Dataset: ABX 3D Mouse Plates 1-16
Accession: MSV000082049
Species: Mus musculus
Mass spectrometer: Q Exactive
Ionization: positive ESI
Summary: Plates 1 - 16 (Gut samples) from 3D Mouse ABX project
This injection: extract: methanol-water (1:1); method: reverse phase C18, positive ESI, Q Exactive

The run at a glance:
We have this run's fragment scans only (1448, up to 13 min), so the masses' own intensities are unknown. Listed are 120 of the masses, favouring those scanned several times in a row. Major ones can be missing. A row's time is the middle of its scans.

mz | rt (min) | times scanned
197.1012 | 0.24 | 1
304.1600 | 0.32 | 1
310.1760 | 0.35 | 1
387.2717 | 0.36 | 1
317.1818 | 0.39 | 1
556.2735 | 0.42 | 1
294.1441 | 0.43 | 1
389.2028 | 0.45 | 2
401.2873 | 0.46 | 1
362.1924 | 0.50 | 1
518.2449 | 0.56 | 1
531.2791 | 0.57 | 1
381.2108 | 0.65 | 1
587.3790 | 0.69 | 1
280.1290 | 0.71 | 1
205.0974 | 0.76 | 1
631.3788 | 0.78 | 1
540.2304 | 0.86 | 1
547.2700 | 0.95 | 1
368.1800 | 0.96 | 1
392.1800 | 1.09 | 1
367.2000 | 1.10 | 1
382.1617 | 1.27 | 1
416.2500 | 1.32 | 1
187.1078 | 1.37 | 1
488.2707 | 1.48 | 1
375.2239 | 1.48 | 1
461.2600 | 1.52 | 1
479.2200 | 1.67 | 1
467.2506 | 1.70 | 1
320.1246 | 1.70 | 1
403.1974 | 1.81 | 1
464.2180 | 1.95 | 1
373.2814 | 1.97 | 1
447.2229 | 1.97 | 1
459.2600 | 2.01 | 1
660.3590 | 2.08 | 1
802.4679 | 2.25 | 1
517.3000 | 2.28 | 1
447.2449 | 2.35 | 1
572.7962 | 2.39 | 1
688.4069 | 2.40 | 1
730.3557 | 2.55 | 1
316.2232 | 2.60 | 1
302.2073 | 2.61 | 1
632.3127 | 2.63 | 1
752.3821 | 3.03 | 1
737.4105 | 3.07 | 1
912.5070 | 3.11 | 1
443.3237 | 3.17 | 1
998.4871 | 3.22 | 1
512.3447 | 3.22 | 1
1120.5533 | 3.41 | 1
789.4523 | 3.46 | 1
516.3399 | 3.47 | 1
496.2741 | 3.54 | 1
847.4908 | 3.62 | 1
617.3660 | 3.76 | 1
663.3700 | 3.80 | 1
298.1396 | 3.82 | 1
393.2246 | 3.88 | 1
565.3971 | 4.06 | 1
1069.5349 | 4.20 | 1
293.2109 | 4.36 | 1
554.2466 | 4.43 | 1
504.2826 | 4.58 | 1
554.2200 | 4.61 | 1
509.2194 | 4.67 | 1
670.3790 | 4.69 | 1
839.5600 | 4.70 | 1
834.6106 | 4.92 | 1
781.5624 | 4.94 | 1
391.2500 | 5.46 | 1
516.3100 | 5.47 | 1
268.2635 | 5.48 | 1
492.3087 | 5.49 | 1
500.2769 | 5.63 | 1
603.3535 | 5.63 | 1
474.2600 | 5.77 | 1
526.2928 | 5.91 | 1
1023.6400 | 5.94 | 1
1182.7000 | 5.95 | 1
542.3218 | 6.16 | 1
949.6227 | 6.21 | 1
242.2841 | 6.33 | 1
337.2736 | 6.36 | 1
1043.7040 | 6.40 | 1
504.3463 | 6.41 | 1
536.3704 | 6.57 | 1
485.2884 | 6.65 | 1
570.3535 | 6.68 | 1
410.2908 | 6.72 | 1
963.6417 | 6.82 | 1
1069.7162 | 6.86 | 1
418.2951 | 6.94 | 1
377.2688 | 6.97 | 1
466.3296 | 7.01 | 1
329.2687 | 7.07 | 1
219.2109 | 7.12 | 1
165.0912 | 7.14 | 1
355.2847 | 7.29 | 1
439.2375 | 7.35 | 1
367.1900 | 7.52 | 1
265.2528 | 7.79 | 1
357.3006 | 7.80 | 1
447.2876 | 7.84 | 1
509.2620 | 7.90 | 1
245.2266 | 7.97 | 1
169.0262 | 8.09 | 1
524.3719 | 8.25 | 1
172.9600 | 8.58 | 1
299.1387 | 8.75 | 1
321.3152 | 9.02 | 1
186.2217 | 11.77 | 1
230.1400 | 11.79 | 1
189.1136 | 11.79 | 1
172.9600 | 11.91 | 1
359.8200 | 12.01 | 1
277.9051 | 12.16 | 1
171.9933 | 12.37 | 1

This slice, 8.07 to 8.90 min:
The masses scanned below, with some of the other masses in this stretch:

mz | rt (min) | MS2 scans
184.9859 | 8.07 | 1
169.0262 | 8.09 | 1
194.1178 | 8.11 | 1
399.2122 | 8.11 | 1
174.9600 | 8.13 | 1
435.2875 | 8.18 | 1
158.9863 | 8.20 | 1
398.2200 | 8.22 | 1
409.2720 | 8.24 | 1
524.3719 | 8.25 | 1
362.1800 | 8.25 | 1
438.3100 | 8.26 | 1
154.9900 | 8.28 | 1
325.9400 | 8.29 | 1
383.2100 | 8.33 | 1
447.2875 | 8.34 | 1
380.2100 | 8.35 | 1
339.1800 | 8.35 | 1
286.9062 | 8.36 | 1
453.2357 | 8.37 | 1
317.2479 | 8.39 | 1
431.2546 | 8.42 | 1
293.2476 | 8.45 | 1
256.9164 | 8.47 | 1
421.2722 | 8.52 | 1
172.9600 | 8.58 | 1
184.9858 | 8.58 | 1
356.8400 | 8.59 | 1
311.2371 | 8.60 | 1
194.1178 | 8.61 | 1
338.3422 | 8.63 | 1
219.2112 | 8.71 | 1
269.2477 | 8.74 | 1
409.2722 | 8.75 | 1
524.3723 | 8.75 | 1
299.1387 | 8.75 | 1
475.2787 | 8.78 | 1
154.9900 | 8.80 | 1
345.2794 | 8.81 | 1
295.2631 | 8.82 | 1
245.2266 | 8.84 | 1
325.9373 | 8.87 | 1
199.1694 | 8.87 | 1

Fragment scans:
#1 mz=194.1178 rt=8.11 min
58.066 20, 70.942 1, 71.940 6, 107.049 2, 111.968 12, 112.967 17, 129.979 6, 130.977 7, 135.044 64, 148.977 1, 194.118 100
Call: Likely formula C11H16NO2 ([M]+, ion C11H16NO2+).
Possible structures for C11H16NO2 [M]+ (probability): 0.51 (4-carboxyphenyl)methyl-trimethylazanium, C[N+](C)(C)Cc1ccc(C(=O)O)cc1 | 0.49 not listed
Peak formulas, by exact mass: 194.118 precursor | 135.044 C8H7O2+ (C3H9N lost) | 58.066 C3H8N+

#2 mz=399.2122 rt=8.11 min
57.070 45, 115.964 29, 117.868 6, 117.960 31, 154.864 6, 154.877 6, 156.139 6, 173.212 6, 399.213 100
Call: Small ions: 156.139 C9H18NO+, 57.070 C4H9+. No formula scored well. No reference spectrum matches.

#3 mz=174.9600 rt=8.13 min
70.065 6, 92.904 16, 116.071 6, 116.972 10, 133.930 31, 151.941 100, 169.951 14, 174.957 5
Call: Likely inorganic or metal-containing ion.

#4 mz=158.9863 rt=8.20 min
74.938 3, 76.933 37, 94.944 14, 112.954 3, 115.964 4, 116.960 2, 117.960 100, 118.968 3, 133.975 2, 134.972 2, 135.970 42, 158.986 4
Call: Likely inorganic or metal-containing ion.

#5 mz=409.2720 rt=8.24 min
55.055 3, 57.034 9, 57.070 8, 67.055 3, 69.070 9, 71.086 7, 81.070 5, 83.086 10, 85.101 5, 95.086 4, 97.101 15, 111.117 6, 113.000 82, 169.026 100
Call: Likely formula C20H41O6P ([M+H]+, ion C20H42O6P+).
Possible structures for C20H41O6P [M+H]+ (probability): 0.19 CCCCCCCCCCCCCCCC1OCC(COP(=O)(O)OC)O1 (in silico) | 0.81 not listed
Peak formulas, by exact mass: 169.026 C4H10O5P+ | 113.000 CH6O4P+ | 111.117 C8H15+ | 97.101 C7H13+ | 95.086 C7H11+ | 85.101 C6H13+ | 83.086 C6H11+ | 81.070 C6H9+ | 71.086 C5H11+ | 69.070 C5H9+ | 57.070 C4H9+ | 57.034 C3H5O+

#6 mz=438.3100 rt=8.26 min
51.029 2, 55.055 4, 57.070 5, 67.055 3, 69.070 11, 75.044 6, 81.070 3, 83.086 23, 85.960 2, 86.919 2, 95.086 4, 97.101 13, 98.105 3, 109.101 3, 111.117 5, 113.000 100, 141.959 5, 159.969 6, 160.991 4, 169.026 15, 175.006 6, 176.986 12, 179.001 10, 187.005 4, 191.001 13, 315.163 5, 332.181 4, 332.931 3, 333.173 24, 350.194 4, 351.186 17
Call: Small ions: 111.117 C8H15+, 97.101 C7H13+, 83.086 C6H11+, 75.044 C3H7O2+, 69.070 C5H9+, 57.070 C4H9+. No formula scored well. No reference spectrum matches.

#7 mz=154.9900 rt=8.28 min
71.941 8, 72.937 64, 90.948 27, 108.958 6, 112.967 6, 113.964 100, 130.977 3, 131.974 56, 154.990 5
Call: Likely inorganic or metal-containing ion.

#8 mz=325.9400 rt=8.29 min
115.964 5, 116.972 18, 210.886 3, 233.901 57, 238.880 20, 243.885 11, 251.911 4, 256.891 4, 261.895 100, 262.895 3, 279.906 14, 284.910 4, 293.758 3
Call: Likely inorganic or metal-containing ion.

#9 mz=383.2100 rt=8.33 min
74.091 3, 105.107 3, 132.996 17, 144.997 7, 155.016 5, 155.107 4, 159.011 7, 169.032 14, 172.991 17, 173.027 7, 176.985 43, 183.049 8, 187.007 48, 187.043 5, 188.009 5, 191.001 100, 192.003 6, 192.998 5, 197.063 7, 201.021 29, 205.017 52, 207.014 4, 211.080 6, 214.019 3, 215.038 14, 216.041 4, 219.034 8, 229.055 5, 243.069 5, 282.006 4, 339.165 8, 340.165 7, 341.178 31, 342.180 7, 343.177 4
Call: Formula candidates: C17H35O7S+, score 0.16. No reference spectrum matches.

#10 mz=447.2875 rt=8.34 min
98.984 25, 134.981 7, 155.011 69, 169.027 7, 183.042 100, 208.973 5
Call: Formula candidates: C23H44O6P+, score 0.61. Top candidate: [M+H]+ of C23H43O6P. If C23H44O6P+: fragment formulas: 183.042 C5H12O5P+, 169.027 C4H10O5P+, 155.011 C3H8O5P+, 98.984 H4O4P+. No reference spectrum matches.

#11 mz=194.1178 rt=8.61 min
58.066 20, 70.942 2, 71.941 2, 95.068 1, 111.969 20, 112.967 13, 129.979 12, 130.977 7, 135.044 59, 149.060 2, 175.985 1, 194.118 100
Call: Likely formula C11H16NO2 ([M]+, ion C11H16NO2+).
Possible structures for C11H16NO2 [M]+ (probability): 0.50 (4-carboxyphenyl)methyl-trimethylazanium, C[N+](C)(C)Cc1ccc(C(=O)O)cc1 | 0.50 not listed
Peak formulas, by exact mass: 194.118 precursor | 135.044 C8H7O2+ (C3H9N lost) | 58.066 C3H8N+

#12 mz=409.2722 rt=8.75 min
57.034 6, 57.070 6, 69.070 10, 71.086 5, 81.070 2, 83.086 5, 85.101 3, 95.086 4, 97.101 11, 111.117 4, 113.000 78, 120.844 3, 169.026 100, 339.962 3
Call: Likely formula C20H41O6P ([M+H]+, ion C20H42O6P+).
Possible structures for C20H41O6P [M+H]+ (probability): 0.19 CCCCCCCCCCCCCCCC1OCC(COP(=O)(O)OC)O1 (in silico) | 0.81 not listed
Peak formulas, by exact mass: 169.026 C4H10O5P+ | 113.000 CH6O4P+ | 111.117 C8H15+ | 97.101 C7H13+ | 95.086 C7H11+ | 83.086 C6H11+ | 71.086 C5H11+ | 69.070 C5H9+ | 57.070 C4H9+ | 57.034 C3H5O+

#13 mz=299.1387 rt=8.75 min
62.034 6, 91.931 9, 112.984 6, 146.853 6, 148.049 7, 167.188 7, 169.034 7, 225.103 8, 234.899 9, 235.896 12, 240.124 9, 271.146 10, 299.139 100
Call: Composition C17H19N2O3+; not identified further. This scan alone may not settle the call.

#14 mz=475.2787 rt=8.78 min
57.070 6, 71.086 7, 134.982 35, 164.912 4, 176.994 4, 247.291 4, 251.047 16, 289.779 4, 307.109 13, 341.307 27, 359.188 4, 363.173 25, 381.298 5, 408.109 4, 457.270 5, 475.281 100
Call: Tentatively CCCCCCCCCCCCCCCCCC(=O)OCC(O)COP(=O)(O)OC or a related isomer (C22H45O7P, [M+Na]+).
Peak formulas, by exact mass: 475.281 precursor | 457.270 C22H43NaO6P+ (H2O lost) | 381.298 C21H42NaO4+ (CH3O3P lost) | 341.307 C21H41O3+ | 134.982 CH5NaO4P+ | 71.086 C5H11+ | 57.070 C4H9+

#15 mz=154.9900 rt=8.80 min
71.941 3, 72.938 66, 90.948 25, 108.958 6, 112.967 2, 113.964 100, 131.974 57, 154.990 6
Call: Likely inorganic or metal-containing ion.

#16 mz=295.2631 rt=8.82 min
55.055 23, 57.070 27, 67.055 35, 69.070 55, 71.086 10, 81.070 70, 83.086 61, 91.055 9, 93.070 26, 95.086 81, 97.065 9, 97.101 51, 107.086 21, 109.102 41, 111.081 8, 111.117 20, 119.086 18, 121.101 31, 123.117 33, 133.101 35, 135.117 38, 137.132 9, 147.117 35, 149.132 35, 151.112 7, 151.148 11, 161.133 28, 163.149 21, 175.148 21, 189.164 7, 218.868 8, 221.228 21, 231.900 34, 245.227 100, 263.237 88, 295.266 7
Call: Tentatively the lipid FA 18:1;O methyl ester (C19H36O3, [M+H-H2O]+).
Peak formulas, by exact mass: 295.266 precursor | 263.237 C18H31O+ (CH4O lost) | 245.227 C18H29+ | 163.149 C12H19+ | 161.133 C12H17+ | 151.148 C11H19+ | 151.112 C10H15O+ | 149.132 C11H17+ | 147.117 C11H15+ | 137.132 C10H17+ | 135.117 C10H15+ | 133.101 C10H13+ | 123.117 C9H15+ | 121.101 C9H13+ | 119.086 C9H11+ | 111.117 C8H15+ | 111.081 C7H11O+ | 109.102 C8H13+ | 107.086 C8H11+ | 97.101 C7H13+ | 97.065 C6H9O+ | 95.086 C7H11+ | 93.070 C7H9+ | 91.055 C7H7+ | 83.086 C6H11+ | 81.070 C6H9+ | 71.086 C5H11+ | 69.070 C5H9+ | 67.055 C5H7+ | 57.070 C4H9+ | 55.055 C4H7+

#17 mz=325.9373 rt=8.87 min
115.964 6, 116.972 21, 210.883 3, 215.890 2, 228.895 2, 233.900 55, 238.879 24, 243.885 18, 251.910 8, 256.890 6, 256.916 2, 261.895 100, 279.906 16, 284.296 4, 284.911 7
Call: Likely inorganic or metal-containing ion.

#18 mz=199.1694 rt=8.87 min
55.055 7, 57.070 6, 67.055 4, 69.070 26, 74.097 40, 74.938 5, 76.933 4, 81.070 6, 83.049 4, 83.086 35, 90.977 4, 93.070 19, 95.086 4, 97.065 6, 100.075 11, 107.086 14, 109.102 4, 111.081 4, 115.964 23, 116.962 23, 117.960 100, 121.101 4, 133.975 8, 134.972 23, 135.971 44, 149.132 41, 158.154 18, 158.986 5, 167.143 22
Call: Likely formula C12H22O2 ([M+H]+, ion C12H23O2+). Much of the strong signal is not assigned to this ion.

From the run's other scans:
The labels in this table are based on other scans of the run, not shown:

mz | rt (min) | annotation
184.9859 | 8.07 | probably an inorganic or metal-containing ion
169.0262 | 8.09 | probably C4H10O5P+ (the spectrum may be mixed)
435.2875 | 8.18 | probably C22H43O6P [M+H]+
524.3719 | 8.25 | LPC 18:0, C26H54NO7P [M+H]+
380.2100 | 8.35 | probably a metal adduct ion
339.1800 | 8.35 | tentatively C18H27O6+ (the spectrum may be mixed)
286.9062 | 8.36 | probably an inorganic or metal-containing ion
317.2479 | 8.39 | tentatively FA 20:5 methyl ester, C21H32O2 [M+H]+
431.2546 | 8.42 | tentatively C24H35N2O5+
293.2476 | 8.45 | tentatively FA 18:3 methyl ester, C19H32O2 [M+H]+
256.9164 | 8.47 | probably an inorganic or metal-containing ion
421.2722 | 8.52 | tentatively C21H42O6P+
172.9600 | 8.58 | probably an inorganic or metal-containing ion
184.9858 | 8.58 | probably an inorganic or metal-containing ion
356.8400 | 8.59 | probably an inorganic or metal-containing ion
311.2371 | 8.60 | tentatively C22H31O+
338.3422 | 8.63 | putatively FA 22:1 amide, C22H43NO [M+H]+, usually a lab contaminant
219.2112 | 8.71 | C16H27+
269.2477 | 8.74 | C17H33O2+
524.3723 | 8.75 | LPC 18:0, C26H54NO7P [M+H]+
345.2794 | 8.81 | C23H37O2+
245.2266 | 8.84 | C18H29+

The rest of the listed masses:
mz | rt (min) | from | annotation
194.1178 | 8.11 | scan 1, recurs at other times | probably C11H16NO2 [M]+ (perhaps background, or a peak's tail)
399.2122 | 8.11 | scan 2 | no label
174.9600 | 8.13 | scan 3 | probably an inorganic or metal-containing ion
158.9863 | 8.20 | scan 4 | probably an inorganic or metal-containing ion
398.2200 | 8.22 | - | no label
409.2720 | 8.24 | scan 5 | probably C20H41O6P [M+H]+
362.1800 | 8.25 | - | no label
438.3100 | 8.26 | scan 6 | no label
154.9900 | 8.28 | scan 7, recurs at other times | probably an inorganic or metal-containing ion (perhaps background, or a peak's tail)
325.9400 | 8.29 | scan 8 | probably an inorganic or metal-containing ion
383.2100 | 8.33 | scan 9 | no label
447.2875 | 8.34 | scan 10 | no label
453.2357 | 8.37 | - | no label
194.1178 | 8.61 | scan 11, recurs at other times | probably C11H16NO2 [M]+ (perhaps background, or a peak's tail)
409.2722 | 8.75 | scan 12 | probably C20H41O6P [M+H]+
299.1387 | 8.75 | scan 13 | probably C17H19N2O3+
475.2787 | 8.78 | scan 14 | tentatively CCCCCCCCCCCCCCCCCC(=O)OCC(O)COP(=O)(O)OC or an isomer, C22H45O7P [M+Na]+
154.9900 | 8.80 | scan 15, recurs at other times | probably an inorganic or metal-containing ion (perhaps background, or a peak's tail)
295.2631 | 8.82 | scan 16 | tentatively FA 18:1;O methyl ester, C19H36O3 [M+H-H2O]+
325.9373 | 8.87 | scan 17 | probably an inorganic or metal-containing ion
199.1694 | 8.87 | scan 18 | probably C12H22O2 [M+H]+ (the spectrum may be mixed)